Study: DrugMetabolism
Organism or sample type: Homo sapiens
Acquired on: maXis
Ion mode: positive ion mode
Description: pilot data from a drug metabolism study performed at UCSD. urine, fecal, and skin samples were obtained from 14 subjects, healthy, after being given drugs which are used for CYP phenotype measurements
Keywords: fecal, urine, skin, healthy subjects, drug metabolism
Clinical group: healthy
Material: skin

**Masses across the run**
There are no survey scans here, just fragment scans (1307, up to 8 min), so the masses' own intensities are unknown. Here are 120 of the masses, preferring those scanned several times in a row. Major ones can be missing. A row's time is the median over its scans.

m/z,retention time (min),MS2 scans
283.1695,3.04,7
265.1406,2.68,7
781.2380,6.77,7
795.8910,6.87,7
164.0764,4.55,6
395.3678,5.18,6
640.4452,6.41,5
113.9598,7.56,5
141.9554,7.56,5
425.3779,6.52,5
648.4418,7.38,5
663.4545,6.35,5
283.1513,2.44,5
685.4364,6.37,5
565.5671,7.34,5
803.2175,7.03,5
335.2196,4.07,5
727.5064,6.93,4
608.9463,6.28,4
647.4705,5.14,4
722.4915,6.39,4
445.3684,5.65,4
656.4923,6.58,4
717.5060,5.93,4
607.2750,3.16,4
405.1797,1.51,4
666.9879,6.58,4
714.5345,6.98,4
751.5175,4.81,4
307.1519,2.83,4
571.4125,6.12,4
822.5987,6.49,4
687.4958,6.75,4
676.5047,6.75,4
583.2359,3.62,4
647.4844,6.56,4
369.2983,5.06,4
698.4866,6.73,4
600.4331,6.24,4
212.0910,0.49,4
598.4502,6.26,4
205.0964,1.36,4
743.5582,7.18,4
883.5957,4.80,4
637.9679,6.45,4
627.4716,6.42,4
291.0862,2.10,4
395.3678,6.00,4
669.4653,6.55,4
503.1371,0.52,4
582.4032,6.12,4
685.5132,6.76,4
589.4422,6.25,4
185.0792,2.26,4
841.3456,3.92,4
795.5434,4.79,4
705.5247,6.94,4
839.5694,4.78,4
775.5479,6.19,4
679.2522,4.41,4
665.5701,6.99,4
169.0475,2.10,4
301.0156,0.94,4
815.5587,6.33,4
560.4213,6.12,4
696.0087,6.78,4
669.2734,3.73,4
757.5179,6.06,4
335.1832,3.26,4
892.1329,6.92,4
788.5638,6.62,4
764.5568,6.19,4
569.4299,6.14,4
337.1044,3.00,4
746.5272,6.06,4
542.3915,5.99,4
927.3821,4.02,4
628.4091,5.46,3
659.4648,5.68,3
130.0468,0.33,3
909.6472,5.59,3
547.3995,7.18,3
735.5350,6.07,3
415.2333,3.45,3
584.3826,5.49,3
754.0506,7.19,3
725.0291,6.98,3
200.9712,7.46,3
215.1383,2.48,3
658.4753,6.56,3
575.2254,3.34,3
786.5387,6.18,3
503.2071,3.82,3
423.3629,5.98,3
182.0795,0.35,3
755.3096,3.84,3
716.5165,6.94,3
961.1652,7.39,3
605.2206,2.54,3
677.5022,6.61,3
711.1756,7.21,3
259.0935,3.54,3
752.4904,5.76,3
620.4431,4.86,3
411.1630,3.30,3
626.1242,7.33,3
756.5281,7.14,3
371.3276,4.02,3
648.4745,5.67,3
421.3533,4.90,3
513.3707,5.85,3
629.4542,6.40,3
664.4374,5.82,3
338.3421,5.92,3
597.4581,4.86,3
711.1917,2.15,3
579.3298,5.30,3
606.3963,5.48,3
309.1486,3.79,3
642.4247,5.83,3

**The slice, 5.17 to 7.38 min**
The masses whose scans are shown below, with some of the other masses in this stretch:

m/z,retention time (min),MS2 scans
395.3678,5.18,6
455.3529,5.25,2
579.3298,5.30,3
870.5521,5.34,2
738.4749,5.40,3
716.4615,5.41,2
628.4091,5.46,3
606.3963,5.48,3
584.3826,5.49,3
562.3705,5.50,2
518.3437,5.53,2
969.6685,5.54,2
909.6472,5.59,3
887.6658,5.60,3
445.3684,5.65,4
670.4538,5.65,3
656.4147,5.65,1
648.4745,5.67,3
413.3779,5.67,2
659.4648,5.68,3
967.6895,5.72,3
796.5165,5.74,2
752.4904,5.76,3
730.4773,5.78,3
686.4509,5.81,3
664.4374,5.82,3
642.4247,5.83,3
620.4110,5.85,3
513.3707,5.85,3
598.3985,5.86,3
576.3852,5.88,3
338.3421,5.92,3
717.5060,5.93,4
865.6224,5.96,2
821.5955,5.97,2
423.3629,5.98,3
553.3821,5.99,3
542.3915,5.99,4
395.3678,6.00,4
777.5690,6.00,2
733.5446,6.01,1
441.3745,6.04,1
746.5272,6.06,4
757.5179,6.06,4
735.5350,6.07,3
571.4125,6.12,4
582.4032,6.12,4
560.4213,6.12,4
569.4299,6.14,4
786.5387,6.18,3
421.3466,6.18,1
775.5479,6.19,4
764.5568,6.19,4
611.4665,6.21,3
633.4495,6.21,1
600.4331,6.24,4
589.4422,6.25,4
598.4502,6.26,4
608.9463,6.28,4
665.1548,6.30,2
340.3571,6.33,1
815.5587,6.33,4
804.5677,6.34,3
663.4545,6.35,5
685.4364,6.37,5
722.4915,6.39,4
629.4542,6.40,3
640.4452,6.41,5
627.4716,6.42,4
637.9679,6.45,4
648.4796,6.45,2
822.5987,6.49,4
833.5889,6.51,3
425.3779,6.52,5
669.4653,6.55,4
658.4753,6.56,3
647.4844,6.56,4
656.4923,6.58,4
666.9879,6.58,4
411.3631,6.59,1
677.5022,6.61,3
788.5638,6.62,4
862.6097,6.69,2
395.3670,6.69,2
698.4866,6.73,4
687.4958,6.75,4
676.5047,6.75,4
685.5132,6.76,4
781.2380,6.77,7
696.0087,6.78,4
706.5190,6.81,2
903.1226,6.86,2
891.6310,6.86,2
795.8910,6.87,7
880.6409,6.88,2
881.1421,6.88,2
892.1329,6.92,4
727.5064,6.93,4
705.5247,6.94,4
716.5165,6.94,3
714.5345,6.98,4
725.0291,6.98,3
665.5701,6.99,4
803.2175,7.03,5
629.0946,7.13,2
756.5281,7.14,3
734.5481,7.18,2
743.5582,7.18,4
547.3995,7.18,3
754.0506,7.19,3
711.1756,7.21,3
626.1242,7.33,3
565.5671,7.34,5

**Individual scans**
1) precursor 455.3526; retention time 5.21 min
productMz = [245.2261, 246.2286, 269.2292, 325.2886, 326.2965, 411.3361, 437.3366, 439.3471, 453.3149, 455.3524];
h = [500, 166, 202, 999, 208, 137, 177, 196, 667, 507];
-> The ion is C30H47O3+. Estimated probability 0.94.
Peak assignments:
455.3524 precursor
437.3366 C30H45O2+ loss of H2O
325.2886 C24H37+
245.2261 C18H29+

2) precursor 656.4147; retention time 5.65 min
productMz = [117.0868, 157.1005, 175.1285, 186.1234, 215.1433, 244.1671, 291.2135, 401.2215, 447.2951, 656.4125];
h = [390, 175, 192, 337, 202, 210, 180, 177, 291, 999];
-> No confident match or formula.

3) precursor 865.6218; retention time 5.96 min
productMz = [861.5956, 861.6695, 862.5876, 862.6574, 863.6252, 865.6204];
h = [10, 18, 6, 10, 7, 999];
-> Ion formula probably C44H90NaO14+. This ion alone may not settle the call.

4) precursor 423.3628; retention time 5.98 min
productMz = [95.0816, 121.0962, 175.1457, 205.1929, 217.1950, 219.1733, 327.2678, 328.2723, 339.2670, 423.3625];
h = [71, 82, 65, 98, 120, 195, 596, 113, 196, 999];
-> C30H47O+; most likely C30H46O as [M+H]+. No structure assigned. Estimated probability 0.85.
Peak assignments:
423.3625 precursor
339.2670 C24H35O+ loss of C6H12
327.2678 C23H35O+ loss of C7H12
219.1733 C15H23O+
217.1950 C16H25+
205.1929 C15H25+
175.1457 C13H19+

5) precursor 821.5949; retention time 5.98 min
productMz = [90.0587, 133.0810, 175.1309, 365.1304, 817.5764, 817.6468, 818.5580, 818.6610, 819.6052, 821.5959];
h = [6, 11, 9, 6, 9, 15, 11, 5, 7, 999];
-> Ion formula probably C42H86NaO13+. This ion alone may not settle the call.

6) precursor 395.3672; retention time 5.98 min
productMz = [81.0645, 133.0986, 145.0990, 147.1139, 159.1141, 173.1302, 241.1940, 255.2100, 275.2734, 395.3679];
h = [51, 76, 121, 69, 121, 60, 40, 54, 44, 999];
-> Ion formula probably C29H47+. This scan alone may not settle the call.

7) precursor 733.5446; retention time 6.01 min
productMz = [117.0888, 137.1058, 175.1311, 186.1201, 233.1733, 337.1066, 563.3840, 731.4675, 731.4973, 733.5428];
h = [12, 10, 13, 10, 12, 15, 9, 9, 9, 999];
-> Ion formula probably C38H78NaO11+. This ion alone may not settle the call.

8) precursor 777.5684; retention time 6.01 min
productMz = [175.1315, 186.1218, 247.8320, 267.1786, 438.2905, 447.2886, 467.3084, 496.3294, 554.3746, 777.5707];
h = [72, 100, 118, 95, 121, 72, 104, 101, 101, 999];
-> The ion is C40H82NaO12+. This ion alone may not settle the call.

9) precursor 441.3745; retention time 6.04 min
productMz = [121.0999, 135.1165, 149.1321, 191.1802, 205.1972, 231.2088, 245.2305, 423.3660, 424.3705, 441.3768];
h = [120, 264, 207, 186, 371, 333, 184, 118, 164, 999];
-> Fragments with one fitting formula: 149.1321 C11H17+, 135.1165 C10H15+.

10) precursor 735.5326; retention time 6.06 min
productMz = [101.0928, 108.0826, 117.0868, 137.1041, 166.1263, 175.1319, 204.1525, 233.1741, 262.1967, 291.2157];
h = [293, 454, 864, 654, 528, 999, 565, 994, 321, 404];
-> No confident match or formula.

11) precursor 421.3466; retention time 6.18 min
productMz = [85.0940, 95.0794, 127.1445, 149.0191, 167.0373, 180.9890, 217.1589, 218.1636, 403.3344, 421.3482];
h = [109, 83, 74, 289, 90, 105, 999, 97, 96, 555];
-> Ion formula probably C30H45O+. Estimated probability 0.59.
Peak assignments:
421.3482 precursor
403.3344 C30H43+ loss of H2O
217.1589 C15H21O+

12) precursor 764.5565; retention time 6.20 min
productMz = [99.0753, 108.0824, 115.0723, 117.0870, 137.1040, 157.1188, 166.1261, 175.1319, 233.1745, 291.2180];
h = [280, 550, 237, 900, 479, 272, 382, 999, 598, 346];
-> Ion formula probably C42H79NNaO9+. This ion alone may not settle the call. Much of the strong signal is not assigned to this ion.

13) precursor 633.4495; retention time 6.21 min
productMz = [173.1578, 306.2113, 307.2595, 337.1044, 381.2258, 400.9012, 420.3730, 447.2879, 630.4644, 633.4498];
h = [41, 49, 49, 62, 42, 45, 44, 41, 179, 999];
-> Ion formula probably C39H62NaO5+. This ion alone may not settle the call.

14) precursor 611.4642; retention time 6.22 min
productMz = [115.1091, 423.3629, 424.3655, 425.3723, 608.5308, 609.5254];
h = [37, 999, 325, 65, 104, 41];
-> C39H63O5+; most likely C39H62O5 as [M+H]+. No structure assigned. Estimated probability 0.87.
Peak assignments:
425.3723 C30H49O+
423.3629 C30H47O+

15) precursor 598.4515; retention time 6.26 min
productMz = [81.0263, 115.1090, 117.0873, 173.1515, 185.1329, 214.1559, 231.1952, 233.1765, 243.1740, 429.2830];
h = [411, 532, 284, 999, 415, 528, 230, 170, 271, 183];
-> C30H64NO10+; most likely C30H60O10 as [M+NH4]+. No structure assigned. This scan alone may not settle the call. Estimated probability 0.70.
Peak assignments:
243.1740 C17H23O+
231.1952 C13H27O3+
185.1329 C14H17+
173.1515 C10H21O2+

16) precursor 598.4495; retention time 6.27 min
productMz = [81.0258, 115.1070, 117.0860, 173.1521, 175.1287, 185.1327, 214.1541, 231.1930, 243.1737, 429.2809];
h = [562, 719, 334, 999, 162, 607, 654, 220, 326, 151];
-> C30H64NO10+; most likely C30H60O10 as [M+NH4]+. No structure assigned. This scan alone may not settle the call. Estimated probability 0.70.
Peak assignments:
243.1737 C17H23O+
231.1930 C13H27O3+
185.1327 C14H17+
173.1521 C10H21O2+

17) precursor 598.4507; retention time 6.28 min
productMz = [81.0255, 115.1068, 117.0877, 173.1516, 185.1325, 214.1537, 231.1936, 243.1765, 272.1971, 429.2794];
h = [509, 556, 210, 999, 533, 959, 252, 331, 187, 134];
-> C30H64NO10+; most likely C30H60O10 as [M+NH4]+. No structure assigned. This scan alone may not settle the call. Estimated probability 0.71.
Peak assignments:
231.1936 C13H27O3+
185.1325 C14H17+
173.1516 C10H21O2+

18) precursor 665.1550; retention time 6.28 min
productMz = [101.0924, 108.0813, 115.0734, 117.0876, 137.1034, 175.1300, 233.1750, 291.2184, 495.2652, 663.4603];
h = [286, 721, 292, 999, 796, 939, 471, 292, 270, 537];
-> Fragments with one fitting formula: 108.0813 C7H10N+.

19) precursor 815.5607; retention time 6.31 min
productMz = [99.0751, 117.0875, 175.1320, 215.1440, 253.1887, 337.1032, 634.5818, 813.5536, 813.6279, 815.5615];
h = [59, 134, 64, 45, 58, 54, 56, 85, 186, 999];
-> Ion formula probably C46H81NaO8P+. This ion alone may not settle the call.

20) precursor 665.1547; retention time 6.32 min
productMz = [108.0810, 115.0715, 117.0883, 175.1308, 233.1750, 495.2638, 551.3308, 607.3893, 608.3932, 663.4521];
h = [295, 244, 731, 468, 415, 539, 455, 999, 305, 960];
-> Fragments with one fitting formula: 108.0810 C7H10N+.

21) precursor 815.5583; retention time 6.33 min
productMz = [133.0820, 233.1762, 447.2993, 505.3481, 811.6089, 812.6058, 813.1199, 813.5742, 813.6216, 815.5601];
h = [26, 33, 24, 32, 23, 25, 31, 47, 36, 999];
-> Ion formula probably C46H81NaO8P+. This ion alone may not settle the call.

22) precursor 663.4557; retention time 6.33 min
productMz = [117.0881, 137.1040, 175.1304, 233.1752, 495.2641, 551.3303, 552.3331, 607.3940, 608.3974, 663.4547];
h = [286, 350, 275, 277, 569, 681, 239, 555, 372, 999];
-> Tentatively Tris(2,4-di-tert-butylphenyl)phosphate, CC(C)(C)c1ccc(OP(=O)(Oc2ccc(C(C)(C)C)cc2C(C)(C)C)Oc2ccc(C(C)(C)C)cc2C(C)(C)C)c(C(C)(C)C)c1 (C42H63O4P, [M+H]+).

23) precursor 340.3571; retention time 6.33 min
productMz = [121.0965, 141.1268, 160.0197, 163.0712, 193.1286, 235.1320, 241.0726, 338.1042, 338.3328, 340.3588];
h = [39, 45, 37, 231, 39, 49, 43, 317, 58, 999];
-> Ion formula probably C22H46NO+. This scan alone may not settle the call.

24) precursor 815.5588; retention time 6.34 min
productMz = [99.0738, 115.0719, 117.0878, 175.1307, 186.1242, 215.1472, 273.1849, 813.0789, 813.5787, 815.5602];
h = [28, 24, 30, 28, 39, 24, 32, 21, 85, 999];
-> Ion formula probably C46H81NaO8P+. This ion alone may not settle the call.

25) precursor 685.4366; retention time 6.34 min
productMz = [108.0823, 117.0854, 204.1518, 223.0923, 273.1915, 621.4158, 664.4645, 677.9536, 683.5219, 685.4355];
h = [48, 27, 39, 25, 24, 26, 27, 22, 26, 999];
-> Elutes with scan 22, and the two masses fit one molecule, C42H63O4P, as [M+H]+ there and [M+Na]+ here. So this ion is probably C42H63NaO4P+.

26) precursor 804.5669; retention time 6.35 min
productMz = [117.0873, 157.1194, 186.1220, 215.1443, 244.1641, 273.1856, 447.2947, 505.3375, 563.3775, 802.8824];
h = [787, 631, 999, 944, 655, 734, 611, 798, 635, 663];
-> Ion formula probably C45H79N3O7P+. This ion alone may not settle the call. Estimated probability 0.60.
Peak assignments:
447.2947 C22H44N2O5P+
273.1856 C18H25O2+
244.1641 C11H22N3O3+
215.1443 C15H19O+
186.1220 C8H16N3O2+

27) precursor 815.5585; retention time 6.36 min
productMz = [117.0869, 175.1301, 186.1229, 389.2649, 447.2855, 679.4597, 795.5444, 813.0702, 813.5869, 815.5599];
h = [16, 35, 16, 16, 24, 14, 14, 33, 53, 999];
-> Ion formula probably C46H81NaO8P+. This ion alone may not settle the call.

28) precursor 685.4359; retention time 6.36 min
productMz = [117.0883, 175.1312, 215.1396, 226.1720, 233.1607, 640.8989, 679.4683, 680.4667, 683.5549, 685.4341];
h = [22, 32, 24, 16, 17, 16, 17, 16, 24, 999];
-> Appears at about the same time as scan 22, and together they fit one molecule, C42H63O4P, as [M+H]+ there and [M+Na]+ here. So this ion is probably C42H63NaO4P+.

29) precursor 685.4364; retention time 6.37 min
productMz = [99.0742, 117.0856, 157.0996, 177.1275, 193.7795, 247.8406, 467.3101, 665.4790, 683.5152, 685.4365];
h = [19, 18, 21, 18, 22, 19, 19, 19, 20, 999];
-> Elutes with scan 22, and together they fit one molecule, C42H63O4P, as [M+H]+ there and [M+Na]+ here. So this ion is probably C42H63NaO4P+.

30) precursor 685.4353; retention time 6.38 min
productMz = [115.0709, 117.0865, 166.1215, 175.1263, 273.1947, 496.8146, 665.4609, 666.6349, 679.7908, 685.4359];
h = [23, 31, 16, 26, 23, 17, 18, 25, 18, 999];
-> Comes out with scan 22, and the two masses fit one molecule, C42H63O4P, as [M+H]+ there and [M+Na]+ here. So this ion is probably C42H63NaO4P+.

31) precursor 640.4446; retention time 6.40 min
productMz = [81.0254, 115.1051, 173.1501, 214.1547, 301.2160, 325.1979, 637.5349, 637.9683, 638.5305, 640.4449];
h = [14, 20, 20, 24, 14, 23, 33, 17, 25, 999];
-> No confident match or formula.

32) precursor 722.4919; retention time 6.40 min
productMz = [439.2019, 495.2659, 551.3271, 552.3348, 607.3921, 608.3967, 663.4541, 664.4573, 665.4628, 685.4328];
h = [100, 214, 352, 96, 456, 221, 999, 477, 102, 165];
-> Ion formula probably C44H69NO5P+. Estimated probability 0.58.
Peak assignments:
663.4541 C42H64O4P+ loss of C2H5NO
607.3921 C38H56O4P+
551.3271 C34H48O4P+
495.2659 C30H40O4P+
439.2019 C26H32O4P+

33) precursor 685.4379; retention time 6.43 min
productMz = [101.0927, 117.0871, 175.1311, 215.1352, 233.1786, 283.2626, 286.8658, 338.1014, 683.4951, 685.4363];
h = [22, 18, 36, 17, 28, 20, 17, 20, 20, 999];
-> Appears at about the same time as scan 22, and together they fit one molecule, C42H63O4P, as [M+H]+ there and [M+Na]+ here. That would make the ion C42H63NaO4P+.

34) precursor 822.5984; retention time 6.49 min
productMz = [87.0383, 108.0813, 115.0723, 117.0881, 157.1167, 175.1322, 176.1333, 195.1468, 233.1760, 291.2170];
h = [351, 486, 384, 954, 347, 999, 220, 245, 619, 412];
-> Fragments with one fitting formula: 108.0813 C7H10N+.

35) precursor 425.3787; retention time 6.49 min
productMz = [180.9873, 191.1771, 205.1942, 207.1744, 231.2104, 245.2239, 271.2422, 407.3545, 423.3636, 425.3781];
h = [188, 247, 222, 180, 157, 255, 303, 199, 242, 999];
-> Ion formula probably C30H49O+. Estimated probability 0.86.
Peak assignments:
425.3781 precursor
271.2422 C20H31+
245.2239 C18H29+
231.2104 C17H27+
207.1744 C14H23O+
205.1942 C15H25+
191.1771 C14H23+

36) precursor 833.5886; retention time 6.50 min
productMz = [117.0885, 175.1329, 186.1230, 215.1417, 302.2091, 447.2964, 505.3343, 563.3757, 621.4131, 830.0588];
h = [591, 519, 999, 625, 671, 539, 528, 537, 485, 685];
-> A weak lead: PC 40:7, C48H82NO8P, [M+H]+. The selected precursor is its M+1 isotope peak. Estimated probability 0.54.

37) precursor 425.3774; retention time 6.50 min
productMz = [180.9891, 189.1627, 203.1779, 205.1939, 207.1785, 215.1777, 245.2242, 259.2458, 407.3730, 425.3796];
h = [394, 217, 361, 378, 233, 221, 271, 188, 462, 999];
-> The ion is C30H49O+.

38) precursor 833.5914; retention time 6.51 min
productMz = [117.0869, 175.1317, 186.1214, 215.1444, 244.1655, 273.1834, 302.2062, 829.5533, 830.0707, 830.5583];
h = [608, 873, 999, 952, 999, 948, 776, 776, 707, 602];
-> A weak lead: PC 40:7, C48H82NO8P, [M+H]+. The selected precursor is its M+1 isotope peak. Estimated probability 0.63.

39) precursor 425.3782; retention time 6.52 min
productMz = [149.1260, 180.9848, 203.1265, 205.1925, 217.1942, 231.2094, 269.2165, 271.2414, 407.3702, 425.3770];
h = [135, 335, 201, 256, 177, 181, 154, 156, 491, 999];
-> Ion formula probably C30H49O+.

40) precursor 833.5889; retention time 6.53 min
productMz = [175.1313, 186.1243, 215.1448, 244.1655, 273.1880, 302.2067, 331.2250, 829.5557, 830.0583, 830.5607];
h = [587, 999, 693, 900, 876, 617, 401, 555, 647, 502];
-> A weak lead: PC 40:7, C48H82NO8P, [M+H]+. The selected precursor is its M+1 isotope peak. Estimated probability 0.55.

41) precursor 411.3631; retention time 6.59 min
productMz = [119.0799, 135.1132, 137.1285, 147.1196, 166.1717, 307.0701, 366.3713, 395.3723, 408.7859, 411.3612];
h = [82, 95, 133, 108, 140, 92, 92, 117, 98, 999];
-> Ion formula probably C29H47O+. This scan alone may not settle the call.

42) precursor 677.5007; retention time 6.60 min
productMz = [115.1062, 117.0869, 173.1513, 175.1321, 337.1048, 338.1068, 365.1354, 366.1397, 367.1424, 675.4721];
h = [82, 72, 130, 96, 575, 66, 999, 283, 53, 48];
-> Ion formula probably C37H70N2NaO7+. This scan alone may not settle the call.

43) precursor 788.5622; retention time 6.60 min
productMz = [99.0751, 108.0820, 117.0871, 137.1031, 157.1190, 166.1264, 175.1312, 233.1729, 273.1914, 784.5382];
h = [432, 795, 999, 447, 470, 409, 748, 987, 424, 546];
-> Ion formula probably C46H79NO7P+. This ion alone may not settle the call. Estimated probability 0.50.
Peak assignments:
233.1729 C12H25O4+
175.1312 C9H19O3+
108.0820 C7H10N+

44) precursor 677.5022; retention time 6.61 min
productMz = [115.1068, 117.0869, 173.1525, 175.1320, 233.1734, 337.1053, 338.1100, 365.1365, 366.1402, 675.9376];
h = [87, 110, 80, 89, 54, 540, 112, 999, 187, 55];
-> Ion formula probably C37H70N2NaO7+. This scan alone may not settle the call.

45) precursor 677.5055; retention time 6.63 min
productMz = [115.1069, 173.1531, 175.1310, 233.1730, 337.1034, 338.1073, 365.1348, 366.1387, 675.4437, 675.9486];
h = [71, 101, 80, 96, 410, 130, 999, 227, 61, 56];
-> Ion formula probably C37H70N2NaO7+.

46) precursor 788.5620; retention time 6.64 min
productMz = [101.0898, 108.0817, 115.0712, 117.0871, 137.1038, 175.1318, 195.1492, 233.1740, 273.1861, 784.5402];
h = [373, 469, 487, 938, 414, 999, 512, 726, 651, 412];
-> Fragments with one fitting formula: 108.0817 C7H10N+.

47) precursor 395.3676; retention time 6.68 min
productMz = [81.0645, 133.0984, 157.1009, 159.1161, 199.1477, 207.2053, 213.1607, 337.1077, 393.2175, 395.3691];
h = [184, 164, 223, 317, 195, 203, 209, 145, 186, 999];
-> Ion formula probably C29H47+. This scan alone may not settle the call.

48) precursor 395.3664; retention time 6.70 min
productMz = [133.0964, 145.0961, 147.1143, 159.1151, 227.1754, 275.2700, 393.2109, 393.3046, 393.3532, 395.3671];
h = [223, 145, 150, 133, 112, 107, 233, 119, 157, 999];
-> Ion formula probably C29H47+. This scan alone may not settle the call.

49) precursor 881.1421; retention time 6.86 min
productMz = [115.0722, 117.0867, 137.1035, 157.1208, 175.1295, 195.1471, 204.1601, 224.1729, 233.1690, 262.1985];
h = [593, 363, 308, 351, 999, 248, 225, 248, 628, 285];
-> Not annotated.

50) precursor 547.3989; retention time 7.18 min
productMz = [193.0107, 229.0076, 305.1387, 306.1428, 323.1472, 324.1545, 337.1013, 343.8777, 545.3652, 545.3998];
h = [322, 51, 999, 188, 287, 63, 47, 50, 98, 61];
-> C33H55O6+; most likely C33H54O6 as [M+H]+. No structure assigned. Estimated probability 0.91. Class: Benzene and substituted derivatives.
Peak assignments:
323.1472 C17H23O6+
305.1387 C17H21O5+
193.0107 C9H5O5+
Candidates for C33H54O6 [M+H]+, with the chance of each:
Tris(2-ethylhexyl)trimellitate, CCCCC(CC)COC(=O)c1ccc(C(=O)OCC(CC)CCCC)c(C(=O)OCC(CC)CCCC)c1 35%
trioctyl benzene-1,2,4-tricarboxylate, CCCCCCCCOC(=O)c1ccc(C(=O)OCCCCCCCC)c(C(=O)OCCCCCCCC)c1 22%
CCCCCC(C)COC(=O)c1ccc(C(=O)OCCC(C)CCCC)c(C(=O)OCCCCC(C)CC)c1 4%
trioctan-2-yl benzene-1,2,4-tricarboxylate, CCCCCCC(C)OC(=O)c1ccc(C(=O)OC(C)CCCCCC)c(C(=O)OC(C)CCCCCC)c1 4%
not listed 35%

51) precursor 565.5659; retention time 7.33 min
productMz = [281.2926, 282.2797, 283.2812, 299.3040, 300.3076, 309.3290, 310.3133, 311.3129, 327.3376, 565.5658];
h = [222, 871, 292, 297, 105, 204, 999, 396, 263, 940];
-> The ion is C36H73N2O2+. This scan alone may not settle the call.

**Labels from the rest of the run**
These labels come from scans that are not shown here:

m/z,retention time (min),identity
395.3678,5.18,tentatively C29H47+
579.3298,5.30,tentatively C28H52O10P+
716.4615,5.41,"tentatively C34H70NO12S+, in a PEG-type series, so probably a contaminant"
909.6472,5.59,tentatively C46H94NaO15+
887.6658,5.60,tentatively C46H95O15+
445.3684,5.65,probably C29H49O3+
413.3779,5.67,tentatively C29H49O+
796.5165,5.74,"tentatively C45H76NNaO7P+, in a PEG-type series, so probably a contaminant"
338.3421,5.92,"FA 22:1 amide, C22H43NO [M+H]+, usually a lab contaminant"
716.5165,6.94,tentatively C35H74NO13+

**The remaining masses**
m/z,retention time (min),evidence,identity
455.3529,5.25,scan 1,C30H47O3+
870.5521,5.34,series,"probably a PEG-type polymer or detergent, in a series with steps of C2H4O"
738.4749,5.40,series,"probably a PEG-type polymer or detergent, in a series with steps of C2H4O"
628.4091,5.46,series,"probably a PEG-type polymer or detergent, in a series with steps of C2H4O"
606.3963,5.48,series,"probably a PEG-type polymer or detergent, in a series with steps of C2H4O"
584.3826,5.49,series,"probably a PEG-type polymer or detergent, in a series with steps of C2H4O"
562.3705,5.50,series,"probably a PEG-type polymer or detergent, in a series with steps of C2H4O"
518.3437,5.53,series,"probably a PEG-type polymer or detergent, in a series with steps of C2H4O"
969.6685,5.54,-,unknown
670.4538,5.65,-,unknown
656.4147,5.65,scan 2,unknown
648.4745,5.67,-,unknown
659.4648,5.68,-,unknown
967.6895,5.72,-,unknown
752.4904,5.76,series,"probably a PEG-type polymer or detergent, in a series with steps of C2H4O"
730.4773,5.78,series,"probably a PEG-type polymer or detergent, in a series with steps of C2H4O"
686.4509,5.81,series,"probably a PEG-type polymer or detergent, in a series with steps of C2H4O"
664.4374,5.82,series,"probably a PEG-type polymer or detergent, in a series with steps of C2H4O"
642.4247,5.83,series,"probably a PEG-type polymer or detergent, in a series with steps of C2H4O"
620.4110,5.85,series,"probably a PEG-type polymer or detergent, in a series with steps of C2H4O"
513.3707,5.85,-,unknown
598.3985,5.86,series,"probably a PEG-type polymer or detergent, in a series with steps of C2H4O"
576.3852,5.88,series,"probably a PEG-type polymer or detergent, in a series with steps of C2H4O"
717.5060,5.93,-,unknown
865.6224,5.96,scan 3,tentatively C44H90NaO14+
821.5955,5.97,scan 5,tentatively C42H86NaO13+
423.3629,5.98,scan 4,probably C30H46O [M+H]+
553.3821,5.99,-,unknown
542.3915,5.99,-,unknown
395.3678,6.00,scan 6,tentatively C29H47+
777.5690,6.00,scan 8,probably C40H82NaO12+
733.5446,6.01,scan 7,tentatively C38H78NaO11+
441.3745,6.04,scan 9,unknown
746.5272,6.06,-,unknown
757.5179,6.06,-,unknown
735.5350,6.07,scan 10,unknown
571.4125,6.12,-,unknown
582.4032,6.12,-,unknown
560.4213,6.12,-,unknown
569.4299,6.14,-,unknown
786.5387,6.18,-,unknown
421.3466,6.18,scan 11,tentatively C30H45O+
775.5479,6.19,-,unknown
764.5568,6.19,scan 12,tentatively C42H79NNaO9+ (the spectrum may be mixed)
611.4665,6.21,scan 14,probably C39H62O5 [M+H]+
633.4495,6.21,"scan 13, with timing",probably [M+Na]+ of the molecule that gives 611.4665 (C39H62O5)
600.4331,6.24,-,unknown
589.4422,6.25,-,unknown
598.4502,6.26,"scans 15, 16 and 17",probably C30H60O10 [M+NH4]+
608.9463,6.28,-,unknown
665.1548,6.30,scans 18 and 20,unknown
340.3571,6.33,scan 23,tentatively C22H46NO+
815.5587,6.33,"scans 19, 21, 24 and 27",tentatively C46H81NaO8P+
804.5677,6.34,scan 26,tentatively C45H79N3O7P+
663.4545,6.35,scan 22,"tentatively Tris(2,4-di-tert-butylphenyl)phosphate, C42H63O4P [M+H]+, usually a lab contaminant"
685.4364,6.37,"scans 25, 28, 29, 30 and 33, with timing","probably [M+Na]+ of the molecule that gives 663.4545 (tentatively Tris(2,4-di-tert-butylphenyl)phosphate), usually a lab contaminant"
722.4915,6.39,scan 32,tentatively C44H69NO5P+
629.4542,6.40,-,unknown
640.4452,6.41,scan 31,unknown
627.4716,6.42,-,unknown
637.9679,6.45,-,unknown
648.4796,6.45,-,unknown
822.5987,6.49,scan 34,unknown
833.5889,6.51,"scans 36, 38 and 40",perhaps an isotope peak of C48H83NO8P+
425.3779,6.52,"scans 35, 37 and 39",tentatively C30H49O+
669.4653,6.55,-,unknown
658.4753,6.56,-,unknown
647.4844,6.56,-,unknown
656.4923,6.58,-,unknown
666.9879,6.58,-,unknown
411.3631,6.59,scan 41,tentatively C29H47O+
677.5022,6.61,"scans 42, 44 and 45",tentatively C37H70N2NaO7+
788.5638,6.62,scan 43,tentatively C46H79NO7P+
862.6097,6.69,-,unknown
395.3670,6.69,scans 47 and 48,tentatively C29H47+
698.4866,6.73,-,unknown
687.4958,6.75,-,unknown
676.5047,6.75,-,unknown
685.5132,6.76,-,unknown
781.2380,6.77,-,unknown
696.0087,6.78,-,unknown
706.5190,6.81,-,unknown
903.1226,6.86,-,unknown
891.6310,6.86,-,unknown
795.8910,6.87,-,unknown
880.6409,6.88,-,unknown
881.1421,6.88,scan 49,unknown
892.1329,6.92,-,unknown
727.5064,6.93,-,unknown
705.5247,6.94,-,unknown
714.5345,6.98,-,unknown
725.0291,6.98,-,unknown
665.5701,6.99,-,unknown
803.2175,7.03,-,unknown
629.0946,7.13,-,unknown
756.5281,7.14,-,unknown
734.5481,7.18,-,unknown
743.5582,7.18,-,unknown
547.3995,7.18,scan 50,probably C33H54O6 [M+H]+
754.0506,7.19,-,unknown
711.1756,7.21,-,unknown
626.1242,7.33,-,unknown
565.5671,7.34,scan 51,probably C36H73N2O2+

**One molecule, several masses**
- At 6.21 min, 2 masses probably come from one molecule, C39H62O5: 611.4665 [M+H]+ and 633.4495 [M+Na]+.
- At 6.35 min, 2 masses probably come from one molecule, tentatively Tris(2,4-di-tert-butylphenyl)phosphate (C42H63O4P), usually a lab contaminant: 663.4545 [M+H]+ and 685.4364 [M+Na]+.